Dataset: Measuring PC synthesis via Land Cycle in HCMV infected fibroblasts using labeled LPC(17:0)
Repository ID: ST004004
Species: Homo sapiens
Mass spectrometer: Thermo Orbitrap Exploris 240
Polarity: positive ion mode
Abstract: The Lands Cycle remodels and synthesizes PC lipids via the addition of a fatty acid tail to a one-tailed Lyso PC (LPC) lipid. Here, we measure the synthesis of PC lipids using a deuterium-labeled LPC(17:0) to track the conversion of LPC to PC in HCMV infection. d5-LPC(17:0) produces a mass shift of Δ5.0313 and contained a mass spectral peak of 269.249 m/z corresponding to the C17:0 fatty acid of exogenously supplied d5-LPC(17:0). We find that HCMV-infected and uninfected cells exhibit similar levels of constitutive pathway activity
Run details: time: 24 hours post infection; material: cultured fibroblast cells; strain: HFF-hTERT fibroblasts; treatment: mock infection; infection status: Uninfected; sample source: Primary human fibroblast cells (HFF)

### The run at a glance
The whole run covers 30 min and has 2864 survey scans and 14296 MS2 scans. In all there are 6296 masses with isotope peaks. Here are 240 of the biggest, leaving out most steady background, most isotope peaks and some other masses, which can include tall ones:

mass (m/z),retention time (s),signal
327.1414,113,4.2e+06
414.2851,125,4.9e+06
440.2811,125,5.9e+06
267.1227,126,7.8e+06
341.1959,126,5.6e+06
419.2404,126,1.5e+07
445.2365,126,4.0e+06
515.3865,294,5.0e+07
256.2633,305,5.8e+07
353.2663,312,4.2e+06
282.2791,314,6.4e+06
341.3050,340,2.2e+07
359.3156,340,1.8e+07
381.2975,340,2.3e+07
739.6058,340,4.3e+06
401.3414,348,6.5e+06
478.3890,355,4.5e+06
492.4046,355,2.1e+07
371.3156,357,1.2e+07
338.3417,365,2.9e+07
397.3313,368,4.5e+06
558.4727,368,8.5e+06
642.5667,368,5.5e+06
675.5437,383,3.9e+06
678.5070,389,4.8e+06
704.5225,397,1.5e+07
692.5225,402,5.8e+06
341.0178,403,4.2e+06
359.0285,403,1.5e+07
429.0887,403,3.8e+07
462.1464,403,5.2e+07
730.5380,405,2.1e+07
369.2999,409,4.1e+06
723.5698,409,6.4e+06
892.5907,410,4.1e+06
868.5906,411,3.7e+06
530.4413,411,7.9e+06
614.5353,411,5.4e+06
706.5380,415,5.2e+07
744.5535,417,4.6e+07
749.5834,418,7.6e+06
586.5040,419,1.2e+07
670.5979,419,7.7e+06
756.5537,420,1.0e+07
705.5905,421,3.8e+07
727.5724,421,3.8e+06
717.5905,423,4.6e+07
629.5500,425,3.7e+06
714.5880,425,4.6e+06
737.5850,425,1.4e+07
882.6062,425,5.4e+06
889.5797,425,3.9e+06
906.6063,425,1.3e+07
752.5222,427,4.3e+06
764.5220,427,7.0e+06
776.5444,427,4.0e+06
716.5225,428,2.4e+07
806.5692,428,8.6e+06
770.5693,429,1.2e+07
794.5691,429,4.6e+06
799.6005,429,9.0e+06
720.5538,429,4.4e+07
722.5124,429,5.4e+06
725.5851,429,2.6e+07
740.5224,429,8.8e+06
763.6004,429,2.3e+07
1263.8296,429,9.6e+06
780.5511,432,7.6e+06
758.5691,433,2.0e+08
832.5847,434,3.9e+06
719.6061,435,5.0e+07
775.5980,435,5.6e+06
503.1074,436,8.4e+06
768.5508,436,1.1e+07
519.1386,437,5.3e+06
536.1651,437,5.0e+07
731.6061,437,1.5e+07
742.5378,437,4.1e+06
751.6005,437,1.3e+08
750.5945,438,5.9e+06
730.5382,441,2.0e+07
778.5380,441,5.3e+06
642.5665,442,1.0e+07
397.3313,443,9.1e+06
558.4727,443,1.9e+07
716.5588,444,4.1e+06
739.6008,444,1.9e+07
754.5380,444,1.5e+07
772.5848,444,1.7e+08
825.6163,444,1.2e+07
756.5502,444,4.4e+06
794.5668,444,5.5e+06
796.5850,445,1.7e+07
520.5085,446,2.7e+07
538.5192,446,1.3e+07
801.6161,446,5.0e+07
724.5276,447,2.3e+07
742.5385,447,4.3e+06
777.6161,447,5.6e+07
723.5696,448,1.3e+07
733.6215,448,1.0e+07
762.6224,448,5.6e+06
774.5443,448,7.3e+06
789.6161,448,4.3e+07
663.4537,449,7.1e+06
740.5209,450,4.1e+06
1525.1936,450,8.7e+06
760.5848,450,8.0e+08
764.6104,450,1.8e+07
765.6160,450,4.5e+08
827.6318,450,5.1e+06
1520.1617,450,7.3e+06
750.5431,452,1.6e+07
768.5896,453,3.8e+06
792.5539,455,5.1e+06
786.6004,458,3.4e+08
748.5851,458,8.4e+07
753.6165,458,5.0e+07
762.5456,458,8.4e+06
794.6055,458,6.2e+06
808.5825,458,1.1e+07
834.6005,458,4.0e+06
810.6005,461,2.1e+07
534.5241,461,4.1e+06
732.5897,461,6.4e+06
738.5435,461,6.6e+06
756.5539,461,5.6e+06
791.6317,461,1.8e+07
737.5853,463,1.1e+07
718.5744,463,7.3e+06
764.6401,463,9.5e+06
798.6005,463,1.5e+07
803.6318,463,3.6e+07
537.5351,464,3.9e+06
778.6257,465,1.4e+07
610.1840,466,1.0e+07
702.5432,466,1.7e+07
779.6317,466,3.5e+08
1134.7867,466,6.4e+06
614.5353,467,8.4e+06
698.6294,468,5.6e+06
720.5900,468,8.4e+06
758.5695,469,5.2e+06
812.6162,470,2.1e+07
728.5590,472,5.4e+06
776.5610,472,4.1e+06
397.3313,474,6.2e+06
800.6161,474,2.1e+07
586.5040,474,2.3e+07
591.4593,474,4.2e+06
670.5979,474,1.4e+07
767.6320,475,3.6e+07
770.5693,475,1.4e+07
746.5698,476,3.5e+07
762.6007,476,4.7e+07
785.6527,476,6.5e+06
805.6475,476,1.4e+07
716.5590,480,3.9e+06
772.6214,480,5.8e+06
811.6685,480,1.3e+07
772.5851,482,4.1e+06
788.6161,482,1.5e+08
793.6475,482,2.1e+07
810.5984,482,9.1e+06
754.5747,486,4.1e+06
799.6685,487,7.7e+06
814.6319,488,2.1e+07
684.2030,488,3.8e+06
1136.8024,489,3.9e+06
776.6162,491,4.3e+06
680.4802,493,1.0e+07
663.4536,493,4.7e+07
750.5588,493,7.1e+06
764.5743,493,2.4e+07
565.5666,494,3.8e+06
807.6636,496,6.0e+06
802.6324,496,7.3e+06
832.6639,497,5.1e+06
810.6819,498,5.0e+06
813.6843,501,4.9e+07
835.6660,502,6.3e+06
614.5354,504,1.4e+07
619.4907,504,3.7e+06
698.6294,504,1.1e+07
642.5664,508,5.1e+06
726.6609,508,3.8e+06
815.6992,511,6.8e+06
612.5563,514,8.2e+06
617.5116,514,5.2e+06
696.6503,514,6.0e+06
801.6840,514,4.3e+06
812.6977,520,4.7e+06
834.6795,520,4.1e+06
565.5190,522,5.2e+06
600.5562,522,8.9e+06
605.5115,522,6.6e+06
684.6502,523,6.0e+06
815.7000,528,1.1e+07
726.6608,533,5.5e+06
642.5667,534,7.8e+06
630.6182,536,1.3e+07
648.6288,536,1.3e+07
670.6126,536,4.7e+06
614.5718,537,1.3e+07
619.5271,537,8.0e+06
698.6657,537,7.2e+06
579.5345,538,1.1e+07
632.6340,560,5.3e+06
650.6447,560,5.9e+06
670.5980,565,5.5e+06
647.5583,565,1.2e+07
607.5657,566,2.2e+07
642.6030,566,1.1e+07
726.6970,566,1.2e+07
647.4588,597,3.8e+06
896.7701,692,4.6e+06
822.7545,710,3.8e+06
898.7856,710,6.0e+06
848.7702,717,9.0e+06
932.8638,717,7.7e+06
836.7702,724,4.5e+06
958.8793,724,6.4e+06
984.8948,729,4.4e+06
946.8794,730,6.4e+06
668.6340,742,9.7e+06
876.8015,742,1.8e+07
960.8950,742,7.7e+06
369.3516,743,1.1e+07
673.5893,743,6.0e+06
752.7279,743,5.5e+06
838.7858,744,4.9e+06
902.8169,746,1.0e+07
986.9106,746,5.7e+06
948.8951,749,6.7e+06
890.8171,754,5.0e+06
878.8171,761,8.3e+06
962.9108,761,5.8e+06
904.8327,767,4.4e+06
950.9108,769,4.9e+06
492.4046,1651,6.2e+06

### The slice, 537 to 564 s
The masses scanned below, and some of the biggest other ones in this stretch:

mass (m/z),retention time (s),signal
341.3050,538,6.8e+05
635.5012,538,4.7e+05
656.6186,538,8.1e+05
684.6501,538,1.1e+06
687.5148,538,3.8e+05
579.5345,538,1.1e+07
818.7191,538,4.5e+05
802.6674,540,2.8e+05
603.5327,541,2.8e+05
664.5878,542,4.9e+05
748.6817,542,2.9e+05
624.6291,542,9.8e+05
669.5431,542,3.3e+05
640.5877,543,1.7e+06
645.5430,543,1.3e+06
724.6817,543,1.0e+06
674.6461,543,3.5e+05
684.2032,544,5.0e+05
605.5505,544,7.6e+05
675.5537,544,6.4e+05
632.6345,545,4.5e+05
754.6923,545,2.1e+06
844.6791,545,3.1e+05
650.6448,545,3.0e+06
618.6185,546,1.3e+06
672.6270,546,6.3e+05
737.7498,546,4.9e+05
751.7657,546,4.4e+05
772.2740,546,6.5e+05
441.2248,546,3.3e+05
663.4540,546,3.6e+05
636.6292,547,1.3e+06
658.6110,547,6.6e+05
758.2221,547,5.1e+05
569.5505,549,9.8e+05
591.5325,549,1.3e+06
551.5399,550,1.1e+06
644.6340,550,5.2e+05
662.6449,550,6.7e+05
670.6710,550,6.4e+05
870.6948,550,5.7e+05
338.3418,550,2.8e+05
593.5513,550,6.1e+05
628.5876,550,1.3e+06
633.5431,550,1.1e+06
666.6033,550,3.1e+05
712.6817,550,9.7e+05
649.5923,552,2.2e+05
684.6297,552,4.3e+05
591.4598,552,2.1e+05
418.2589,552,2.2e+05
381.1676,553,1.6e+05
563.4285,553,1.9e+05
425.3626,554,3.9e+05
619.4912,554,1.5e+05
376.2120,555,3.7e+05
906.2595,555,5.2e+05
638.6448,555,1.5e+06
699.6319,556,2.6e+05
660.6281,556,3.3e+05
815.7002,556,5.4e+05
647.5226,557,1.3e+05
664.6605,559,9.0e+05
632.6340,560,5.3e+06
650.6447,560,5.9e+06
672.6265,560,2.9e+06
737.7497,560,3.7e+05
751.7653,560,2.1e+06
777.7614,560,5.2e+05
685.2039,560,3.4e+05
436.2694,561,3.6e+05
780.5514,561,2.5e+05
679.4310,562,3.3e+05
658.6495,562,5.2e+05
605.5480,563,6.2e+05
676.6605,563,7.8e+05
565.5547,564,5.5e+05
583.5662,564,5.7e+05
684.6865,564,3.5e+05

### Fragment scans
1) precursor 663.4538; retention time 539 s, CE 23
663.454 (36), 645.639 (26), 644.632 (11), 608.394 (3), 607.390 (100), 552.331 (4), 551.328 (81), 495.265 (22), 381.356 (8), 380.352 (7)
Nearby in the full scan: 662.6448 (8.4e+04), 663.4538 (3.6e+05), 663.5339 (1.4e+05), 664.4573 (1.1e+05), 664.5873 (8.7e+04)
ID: [M+H]+ of C42H63O4P; best candidate, uncertain: Tris(2,4-di-tert-butylphenyl)phosphate, CC(C)(C)c1ccc(OP(=O)(Oc2ccc(C(C)(C)C)cc2C(C)(C)C)Oc2ccc(C(C)(C)C)cc2C(C)(C)C)c(C(C)(C)C)c1. This scan alone may not settle the call.
Peak assignments:
- 495.265: C30H40O4P+ loss of C12H24
- 551.328: C34H48O4P+ loss of C8H16
- 607.390: C38H56O4P+ loss of C4H8
- 663.454: precursor
Possible structures for C42H63O4P [M+H]+ (probability):
- 55% Tris(2,4-di-tert-butylphenyl)phosphate, CC(C)(C)c1ccc(OP(=O)(Oc2ccc(C(C)(C)C)cc2C(C)(C)C)Oc2ccc(C(C)(C)C)cc2C(C)(C)C)c(C(C)(C)C)c1
- 45% none of these

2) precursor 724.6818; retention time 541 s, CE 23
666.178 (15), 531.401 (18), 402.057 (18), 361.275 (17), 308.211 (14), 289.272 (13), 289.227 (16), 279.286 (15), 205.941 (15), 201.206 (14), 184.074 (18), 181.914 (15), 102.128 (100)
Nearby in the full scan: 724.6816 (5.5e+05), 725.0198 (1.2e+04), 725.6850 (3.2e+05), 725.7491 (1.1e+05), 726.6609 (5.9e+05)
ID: Tentative composition C45H90NO5+.

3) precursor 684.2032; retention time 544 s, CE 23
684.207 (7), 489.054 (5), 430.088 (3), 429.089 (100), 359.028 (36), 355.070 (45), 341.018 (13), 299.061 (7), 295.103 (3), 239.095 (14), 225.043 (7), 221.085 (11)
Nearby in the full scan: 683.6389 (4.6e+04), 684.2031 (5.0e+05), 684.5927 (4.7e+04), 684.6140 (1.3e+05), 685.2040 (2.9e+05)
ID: Likely siloxane background ion.

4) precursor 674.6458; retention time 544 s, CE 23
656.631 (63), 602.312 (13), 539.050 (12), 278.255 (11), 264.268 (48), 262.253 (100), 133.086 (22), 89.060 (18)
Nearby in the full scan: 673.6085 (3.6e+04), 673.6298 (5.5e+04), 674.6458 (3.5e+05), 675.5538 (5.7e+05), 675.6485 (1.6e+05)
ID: A weak lead: Cer 44:3;O2, C44H83NO3, [M+H]+.
Peak assignments:
- 262.253: C18H32N+
- 264.268: C18H34N+

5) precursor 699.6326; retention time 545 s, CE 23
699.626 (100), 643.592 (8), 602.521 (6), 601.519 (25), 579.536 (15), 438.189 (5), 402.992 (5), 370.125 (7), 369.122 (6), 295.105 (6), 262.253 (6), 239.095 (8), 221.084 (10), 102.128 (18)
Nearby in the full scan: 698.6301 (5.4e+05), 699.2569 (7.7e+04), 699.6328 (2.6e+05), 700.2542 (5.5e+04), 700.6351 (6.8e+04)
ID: Tentative composition C42H84NO6+. What was isolated is the M+1 isotope of that ion.

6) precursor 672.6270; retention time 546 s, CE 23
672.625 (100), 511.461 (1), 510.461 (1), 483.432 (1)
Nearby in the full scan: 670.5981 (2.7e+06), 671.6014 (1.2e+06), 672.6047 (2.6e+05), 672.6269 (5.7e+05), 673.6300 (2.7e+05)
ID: Composition C42H83NNaO3+; not identified further. This ion alone may not settle the call.

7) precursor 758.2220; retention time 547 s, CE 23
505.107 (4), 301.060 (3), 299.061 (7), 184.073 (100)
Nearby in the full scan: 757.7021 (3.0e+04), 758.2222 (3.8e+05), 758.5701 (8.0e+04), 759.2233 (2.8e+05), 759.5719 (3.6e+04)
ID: Likely siloxane background ion. This scan alone may not settle the call.

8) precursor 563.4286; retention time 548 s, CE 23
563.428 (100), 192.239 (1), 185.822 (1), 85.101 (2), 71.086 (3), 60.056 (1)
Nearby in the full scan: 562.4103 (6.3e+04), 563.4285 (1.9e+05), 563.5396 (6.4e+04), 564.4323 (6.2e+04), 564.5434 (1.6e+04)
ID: Tentative composition C32H60NaO6+.
Peak assignments:
- 71.086: C5H11+
- 85.101: C6H13+
- 563.428: precursor

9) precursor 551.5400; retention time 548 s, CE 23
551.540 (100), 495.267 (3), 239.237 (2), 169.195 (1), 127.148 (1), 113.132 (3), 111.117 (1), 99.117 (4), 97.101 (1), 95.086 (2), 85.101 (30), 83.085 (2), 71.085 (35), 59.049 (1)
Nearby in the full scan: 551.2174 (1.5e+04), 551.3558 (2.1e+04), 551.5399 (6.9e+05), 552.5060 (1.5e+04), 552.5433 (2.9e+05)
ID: Tentative composition C36H71O3+.
Peak assignments:
- 71.085: C5H11+
- 83.085: C6H11+
- 85.101: C6H13+
- 95.086: C7H11+
- 99.117: C7H15+
- 113.132: C8H17+
- 239.237: C16H31O+
- 551.540: precursor

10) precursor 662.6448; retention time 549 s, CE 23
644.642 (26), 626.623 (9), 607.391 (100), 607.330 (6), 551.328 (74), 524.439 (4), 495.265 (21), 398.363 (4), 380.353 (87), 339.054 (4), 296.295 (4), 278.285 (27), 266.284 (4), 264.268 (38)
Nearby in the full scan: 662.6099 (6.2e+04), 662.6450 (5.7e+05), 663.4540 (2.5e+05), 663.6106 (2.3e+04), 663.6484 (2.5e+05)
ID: Tentative composition C43H84NO3+. Much of the strong signal is not assigned to this ion.

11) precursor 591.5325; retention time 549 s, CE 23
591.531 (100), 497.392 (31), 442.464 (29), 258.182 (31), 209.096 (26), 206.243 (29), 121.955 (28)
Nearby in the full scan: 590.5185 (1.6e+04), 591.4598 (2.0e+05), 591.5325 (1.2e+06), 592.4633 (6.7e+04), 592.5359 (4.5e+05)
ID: Composition C36H72NaO4+; not identified further. This ion alone may not settle the call.

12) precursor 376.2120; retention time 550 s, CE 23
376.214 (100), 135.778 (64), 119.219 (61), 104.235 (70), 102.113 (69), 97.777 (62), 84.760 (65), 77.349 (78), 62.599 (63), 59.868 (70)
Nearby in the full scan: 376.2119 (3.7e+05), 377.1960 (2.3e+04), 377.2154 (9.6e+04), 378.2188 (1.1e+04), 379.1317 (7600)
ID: Tentative composition C21H30NO5+. This scan alone may not settle the call. Much of the strong signal is not assigned to this ion.

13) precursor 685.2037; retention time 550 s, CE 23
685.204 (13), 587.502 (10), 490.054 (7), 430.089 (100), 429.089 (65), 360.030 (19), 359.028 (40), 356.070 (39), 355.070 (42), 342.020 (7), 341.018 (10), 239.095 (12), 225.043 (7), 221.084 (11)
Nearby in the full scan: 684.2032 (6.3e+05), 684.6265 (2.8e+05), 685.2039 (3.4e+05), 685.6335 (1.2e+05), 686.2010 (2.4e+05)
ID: Likely siloxane background ion. The spectrum may be mixed.

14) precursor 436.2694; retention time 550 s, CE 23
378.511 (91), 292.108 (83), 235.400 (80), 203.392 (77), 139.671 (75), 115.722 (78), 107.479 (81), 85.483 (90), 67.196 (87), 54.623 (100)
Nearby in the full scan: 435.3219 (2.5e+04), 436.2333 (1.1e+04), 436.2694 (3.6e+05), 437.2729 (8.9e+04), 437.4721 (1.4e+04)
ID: Tentative composition C24H38NO6+. This scan alone may not settle the call. Much of the strong signal is not assigned to this ion.

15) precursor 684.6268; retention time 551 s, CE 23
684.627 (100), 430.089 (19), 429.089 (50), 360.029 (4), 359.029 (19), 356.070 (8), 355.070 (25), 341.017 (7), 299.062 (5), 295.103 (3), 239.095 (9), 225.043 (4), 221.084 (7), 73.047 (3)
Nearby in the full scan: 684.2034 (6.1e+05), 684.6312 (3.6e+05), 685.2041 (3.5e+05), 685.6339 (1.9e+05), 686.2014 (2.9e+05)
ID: Likely siloxane background ion. The spectrum may be mixed.

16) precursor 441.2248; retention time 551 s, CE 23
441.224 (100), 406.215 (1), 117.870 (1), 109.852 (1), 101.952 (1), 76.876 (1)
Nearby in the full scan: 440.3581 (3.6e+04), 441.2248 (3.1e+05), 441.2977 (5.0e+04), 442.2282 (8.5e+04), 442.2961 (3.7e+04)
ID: Tentative composition C24H34NaO6+. This ion alone may not settle the call.

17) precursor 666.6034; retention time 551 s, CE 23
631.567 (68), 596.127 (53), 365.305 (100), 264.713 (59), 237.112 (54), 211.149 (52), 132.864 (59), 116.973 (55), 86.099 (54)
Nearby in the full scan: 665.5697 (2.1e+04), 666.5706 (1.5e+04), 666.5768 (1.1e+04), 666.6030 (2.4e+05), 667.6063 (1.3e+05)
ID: Tentative composition C41H80NO5+.

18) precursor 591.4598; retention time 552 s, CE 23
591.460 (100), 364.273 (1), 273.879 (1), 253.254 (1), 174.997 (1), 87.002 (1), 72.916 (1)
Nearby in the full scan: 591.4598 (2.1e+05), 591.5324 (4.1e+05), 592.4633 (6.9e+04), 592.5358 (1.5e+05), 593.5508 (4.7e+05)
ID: Composition C34H64NaO6+; not identified further. This ion alone may not settle the call. The spectrum may be mixed.

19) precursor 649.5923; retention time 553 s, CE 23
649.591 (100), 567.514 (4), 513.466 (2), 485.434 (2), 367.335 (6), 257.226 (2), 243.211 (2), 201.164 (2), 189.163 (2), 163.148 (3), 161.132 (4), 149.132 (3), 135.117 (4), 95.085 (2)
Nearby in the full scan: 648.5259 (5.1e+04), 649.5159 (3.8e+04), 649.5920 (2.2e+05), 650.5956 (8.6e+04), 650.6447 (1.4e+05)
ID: Tentative composition C45H77O2+.
Peak assignments:
- 95.085: C7H11+
- 135.117: C10H15+
- 149.132: C11H17+
- 161.132: C12H17+
- 163.148: C12H19+
- 189.163: C14H21+
- 201.164: C15H21+
- 243.211: C18H27+
- 257.226: C19H29+
- 367.335: C27H43+
- 513.466: C35H61O2+ loss of C10H16
- 567.514: C39H67O2+ loss of C6H10
- 649.591: precursor
Possible structures for C45H76O2 [M+H]+ (probability):
- 23% SE 27:2/18:1, CCCCCCCCC=CCCCCCCCC(=O)OC1CCC2(C)C(=CCC3C2CCC2(C)C(C(C)CCC=C(C)C)CCC32)C1
- 77% none of these

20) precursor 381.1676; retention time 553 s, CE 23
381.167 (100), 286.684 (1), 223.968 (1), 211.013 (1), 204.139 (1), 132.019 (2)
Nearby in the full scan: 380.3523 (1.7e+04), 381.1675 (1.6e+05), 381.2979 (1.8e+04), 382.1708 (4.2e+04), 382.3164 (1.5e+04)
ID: Tentative composition C21H26NaO5+. This ion alone may not settle the call.

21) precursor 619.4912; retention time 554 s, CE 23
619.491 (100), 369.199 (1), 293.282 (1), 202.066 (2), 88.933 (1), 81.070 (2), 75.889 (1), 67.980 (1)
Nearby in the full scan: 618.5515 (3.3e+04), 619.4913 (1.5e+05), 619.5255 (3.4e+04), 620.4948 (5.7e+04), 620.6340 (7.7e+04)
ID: Composition C36H68NaO6+; not identified further. This ion alone may not settle the call.

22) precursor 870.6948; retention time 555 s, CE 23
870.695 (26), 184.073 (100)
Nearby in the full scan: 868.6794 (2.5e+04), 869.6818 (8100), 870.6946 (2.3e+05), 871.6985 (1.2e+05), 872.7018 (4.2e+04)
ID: phosphatidylcholine; PC 42:2; C50H96NO8P; [M+H]+.
Peak assignments:
- 184.073: C5H15NO4P+
- 870.695: precursor

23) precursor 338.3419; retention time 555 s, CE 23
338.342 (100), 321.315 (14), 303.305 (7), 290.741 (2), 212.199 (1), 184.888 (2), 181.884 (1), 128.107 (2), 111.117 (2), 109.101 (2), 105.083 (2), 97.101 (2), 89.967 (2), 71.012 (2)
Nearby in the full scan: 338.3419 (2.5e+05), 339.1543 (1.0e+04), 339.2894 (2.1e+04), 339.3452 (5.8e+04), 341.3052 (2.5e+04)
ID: Composition C22H44NO+; not identified further.
Peak assignments:
- 97.101: C7H13+
- 109.101: C8H13+
- 111.117: C8H15+
- 128.107: C7H14NO+
- 303.305: C22H39+ loss of H2O + NH3
- 321.315: C22H41O+ loss of NH3
- 338.342: precursor

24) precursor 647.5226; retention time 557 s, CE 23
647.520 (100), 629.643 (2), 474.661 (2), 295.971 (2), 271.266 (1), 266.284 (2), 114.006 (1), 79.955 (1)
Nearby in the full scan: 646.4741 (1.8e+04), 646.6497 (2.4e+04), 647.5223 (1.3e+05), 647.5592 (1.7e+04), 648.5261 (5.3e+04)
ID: Composition C38H72NaO6+; not identified further. This ion alone may not settle the call.

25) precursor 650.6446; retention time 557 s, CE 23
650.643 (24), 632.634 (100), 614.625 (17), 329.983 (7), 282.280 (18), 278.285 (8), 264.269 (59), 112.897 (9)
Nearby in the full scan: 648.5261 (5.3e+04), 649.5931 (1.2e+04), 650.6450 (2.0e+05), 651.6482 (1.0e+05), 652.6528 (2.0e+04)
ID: [M+H]+ of Cer 18:1;O2/24:0, C42H83NO3 (rule-based lipid annotation).
Peak assignments:
- 264.269: C18H34N+
- 282.280: C18H36NO+
- 614.625: C42H80NO+ loss of 2 H2O
- 632.634: C42H82NO2+ loss of H2O
- 650.643: precursor

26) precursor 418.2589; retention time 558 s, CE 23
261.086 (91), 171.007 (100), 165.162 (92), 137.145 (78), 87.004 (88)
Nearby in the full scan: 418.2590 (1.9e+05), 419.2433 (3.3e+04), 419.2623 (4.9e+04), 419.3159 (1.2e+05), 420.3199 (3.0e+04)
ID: Tentative composition C24H36NO5+. Much of the strong signal is not assigned to this ion.

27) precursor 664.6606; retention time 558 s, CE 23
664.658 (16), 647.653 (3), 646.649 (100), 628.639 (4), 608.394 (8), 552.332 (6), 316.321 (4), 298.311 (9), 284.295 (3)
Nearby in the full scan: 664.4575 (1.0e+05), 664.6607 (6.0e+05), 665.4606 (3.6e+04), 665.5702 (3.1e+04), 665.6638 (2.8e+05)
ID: A weak lead: Cer 43:1;O2, C43H85NO3, [M+H]+.
Peak assignments:
- 298.311: C19H40NO+
- 628.639: C43H82NO+ loss of 2 H2O
- 646.649: C43H84NO2+ loss of H2O
- 664.658: precursor

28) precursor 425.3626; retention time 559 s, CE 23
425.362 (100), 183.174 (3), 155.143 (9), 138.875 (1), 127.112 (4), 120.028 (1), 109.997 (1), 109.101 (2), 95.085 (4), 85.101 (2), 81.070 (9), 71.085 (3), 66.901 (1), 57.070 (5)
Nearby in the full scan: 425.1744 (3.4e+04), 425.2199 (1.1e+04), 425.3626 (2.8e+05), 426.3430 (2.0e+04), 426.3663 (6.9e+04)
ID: Composition C26H49O4+; not identified further. May be an in-source fragment.
Peak assignments:
- 57.070: C4H9+
- 71.085: C5H11+
- 81.070: C6H9+
- 85.101: C6H13+
- 95.085: C7H11+
- 109.101: C8H13+
- 127.112: C8H15O+
- 155.143: C10H19O+
- 183.174: C12H23O+
- 425.362: precursor

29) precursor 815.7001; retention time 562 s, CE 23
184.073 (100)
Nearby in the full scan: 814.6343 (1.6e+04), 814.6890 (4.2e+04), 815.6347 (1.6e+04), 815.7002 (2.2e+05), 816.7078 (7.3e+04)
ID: SM 42:1;O2, C47H95N2O6P, [M+H]+; sphingomyelin by its class-specific fragments. Sum composition; the individual chains are not resolved.
Peak assignments:
- 184.073: C5H15NO4P+

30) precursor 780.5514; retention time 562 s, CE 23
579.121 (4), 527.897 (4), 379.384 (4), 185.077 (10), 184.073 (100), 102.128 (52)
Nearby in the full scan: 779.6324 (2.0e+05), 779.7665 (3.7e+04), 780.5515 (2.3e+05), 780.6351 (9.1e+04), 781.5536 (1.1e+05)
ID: Tentative composition C42H80NNaO8P+. Class: Glycerophospholipids. This ion alone may not settle the call.
Peak assignments:
- 102.128: C6H16N+

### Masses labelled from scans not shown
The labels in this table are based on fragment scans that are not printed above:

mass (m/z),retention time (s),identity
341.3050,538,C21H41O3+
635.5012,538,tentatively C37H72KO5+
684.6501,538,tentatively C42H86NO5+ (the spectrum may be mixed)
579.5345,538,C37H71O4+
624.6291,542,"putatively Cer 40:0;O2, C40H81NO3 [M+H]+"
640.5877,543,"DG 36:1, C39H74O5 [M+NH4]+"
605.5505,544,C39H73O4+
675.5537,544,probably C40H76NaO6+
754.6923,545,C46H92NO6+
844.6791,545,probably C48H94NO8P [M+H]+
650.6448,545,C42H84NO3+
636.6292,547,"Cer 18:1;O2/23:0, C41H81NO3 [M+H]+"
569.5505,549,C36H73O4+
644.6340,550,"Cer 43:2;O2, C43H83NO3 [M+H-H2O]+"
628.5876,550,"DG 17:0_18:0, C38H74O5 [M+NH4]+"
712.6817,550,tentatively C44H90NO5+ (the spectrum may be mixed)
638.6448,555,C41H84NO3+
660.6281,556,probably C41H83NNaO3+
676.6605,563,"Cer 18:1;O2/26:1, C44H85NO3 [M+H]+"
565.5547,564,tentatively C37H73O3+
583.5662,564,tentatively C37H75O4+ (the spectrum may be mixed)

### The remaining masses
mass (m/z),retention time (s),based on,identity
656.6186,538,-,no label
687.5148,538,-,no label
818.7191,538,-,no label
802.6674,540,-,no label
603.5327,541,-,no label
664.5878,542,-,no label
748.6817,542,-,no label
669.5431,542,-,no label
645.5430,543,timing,probably [M+Na]+ of the molecule that gives 640.5877 (DG 36:1)
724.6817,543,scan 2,tentatively C45H90NO5+
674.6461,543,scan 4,"tentatively Cer 44:3;O2, C44H83NO3 [M+H]+"
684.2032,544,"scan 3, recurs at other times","probably a siloxane background ion (perhaps background, or a peak's tail)"
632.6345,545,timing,probably [M+H-H2O]+ of the molecule that gives 650.6448 (C42H83NO3)
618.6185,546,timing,probably [M+H-H2O]+ of the molecule that gives 636.6292 (Cer 18:1;O2/23:0)
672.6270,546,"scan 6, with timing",probably [M+Na]+ of the molecule that gives 650.6448 (C42H83NO3)
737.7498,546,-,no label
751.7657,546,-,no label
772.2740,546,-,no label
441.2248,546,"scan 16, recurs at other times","tentatively C24H34NaO6+ (perhaps background, or a peak's tail)"
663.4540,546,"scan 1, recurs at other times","tentatively Tris(2,4-di-tert-butylphenyl)phosphate, C42H63O4P [M+H]+, usually a lab contaminant (perhaps background, or a peak's tail)"
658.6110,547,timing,probably [M+Na]+ of the molecule that gives 636.6292 (Cer 18:1;O2/23:0)
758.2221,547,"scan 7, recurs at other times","probably a siloxane background ion (perhaps background, or a peak's tail)"
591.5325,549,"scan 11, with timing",probably [M+Na]+ of the molecule that gives 569.5505 (C36H72O4)
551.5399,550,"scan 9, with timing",probably [M+H-H2O]+ of the molecule that gives 569.5505 (C36H72O4)
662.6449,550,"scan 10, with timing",probably [M+H]+ of the molecule that gives 644.6340 (Cer 43:2;O2)
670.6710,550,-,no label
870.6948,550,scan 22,"PC 42:2, C50H96NO8P [M+H]+"
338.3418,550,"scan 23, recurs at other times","C22H44NO+ (perhaps background, or a peak's tail)"
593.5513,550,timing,probably [M+H-H2O]+ of the molecule that gives 628.5876 (DG 17:0_18:0)
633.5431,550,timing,probably [M+Na]+ of the molecule that gives 628.5876 (DG 17:0_18:0)
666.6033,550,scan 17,tentatively C41H80NO5+
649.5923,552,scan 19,tentatively C45H77O2+
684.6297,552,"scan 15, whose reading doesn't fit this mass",no label
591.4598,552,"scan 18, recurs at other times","probably C34H64NaO6+ (the spectrum may be mixed) (perhaps background, or a peak's tail)"
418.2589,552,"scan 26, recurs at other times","tentatively C24H36NO5+ (the spectrum may be mixed) (perhaps background, or a peak's tail)"
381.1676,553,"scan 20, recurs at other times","tentatively C21H26NaO5+ (perhaps background, or a peak's tail)"
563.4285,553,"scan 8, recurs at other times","tentatively C32H60NaO6+ (perhaps background, or a peak's tail)"
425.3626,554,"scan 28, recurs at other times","C26H49O4+ (perhaps background, or a peak's tail)"
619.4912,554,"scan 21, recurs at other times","probably C36H68NaO6+ (perhaps background, or a peak's tail)"
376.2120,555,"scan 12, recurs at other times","tentatively C21H30NO5+ (the spectrum may be mixed) (perhaps background, or a peak's tail)"
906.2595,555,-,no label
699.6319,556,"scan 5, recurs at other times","perhaps an isotope peak of C42H84NO6+ (perhaps background, or a peak's tail)"
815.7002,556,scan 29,"SM 42:1;O2, C47H95N2O6P [M+H]+"
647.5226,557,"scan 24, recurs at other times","probably C38H72NaO6+ (perhaps background, or a peak's tail)"
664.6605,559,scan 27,"tentatively Cer 43:1;O2, C43H85NO3 [M+H]+"
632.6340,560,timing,probably [M+H-H2O]+ of the molecule that gives 650.6447 (Cer 18:1;O2/24:0)
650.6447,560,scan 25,"Cer 18:1;O2/24:0, C42H83NO3 [M+H]+"
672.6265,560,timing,probably [M+Na]+ of the molecule that gives 650.6447 (Cer 18:1;O2/24:0)
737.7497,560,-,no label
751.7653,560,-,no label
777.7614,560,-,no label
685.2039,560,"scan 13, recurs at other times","probably a siloxane background ion (perhaps background, or a peak's tail)"
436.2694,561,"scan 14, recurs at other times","tentatively C24H38NO6+ (the spectrum may be mixed) (perhaps background, or a peak's tail)"
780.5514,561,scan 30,tentatively C42H80NNaO8P+
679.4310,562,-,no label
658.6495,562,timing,probably [M+H-H2O]+ of the molecule that gives 676.6605 (Cer 18:1;O2/26:1)
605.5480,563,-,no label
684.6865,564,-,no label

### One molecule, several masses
- At 543 s, 2 masses probably come from one molecule, DG 36:1 (C39H74O5): 640.5877 [M+NH4]+ and 645.5430 [M+Na]+.
- At 545 s, 3 masses probably come from one molecule, C42H83NO3: 650.6448 [M+H]+, 672.6270 [M+Na]+ and 632.6345 [M+H-H2O]+.
- At 547 s, 3 masses probably come from one molecule, Cer 18:1;O2/23:0 (C41H81NO3): 636.6292 [M+H]+, 658.6110 [M+Na]+ and 618.6185 [M+H-H2O]+.
- At 549 s, 3 masses probably come from one molecule, C36H72O4: 569.5505 [M+H]+, 591.5325 [M+Na]+ and 551.5399 [M+H-H2O]+.
- At 550 s, 2 masses probably come from one molecule, Cer 43:2;O2 (C43H83NO3): 644.6340 [M+H-H2O]+ and 662.6449 [M+H]+.
- At 550 s, 3 masses probably come from one molecule, DG 17:0_18:0 (C38H74O5): 628.5876 [M+NH4]+, 633.5431 [M+Na]+ and 593.5513 [M+H-H2O]+.
- At 560 s, 3 masses probably come from one molecule, Cer 18:1;O2/24:0 (C42H83NO3): 650.6447 [M+H]+, 672.6265 [M+Na]+ and 632.6340 [M+H-H2O]+.
- At 563 s, 2 masses probably come from one molecule, Cer 18:1;O2/26:1 (C44H85NO3): 676.6605 [M+H]+ and 658.6495 [M+H-H2O]+.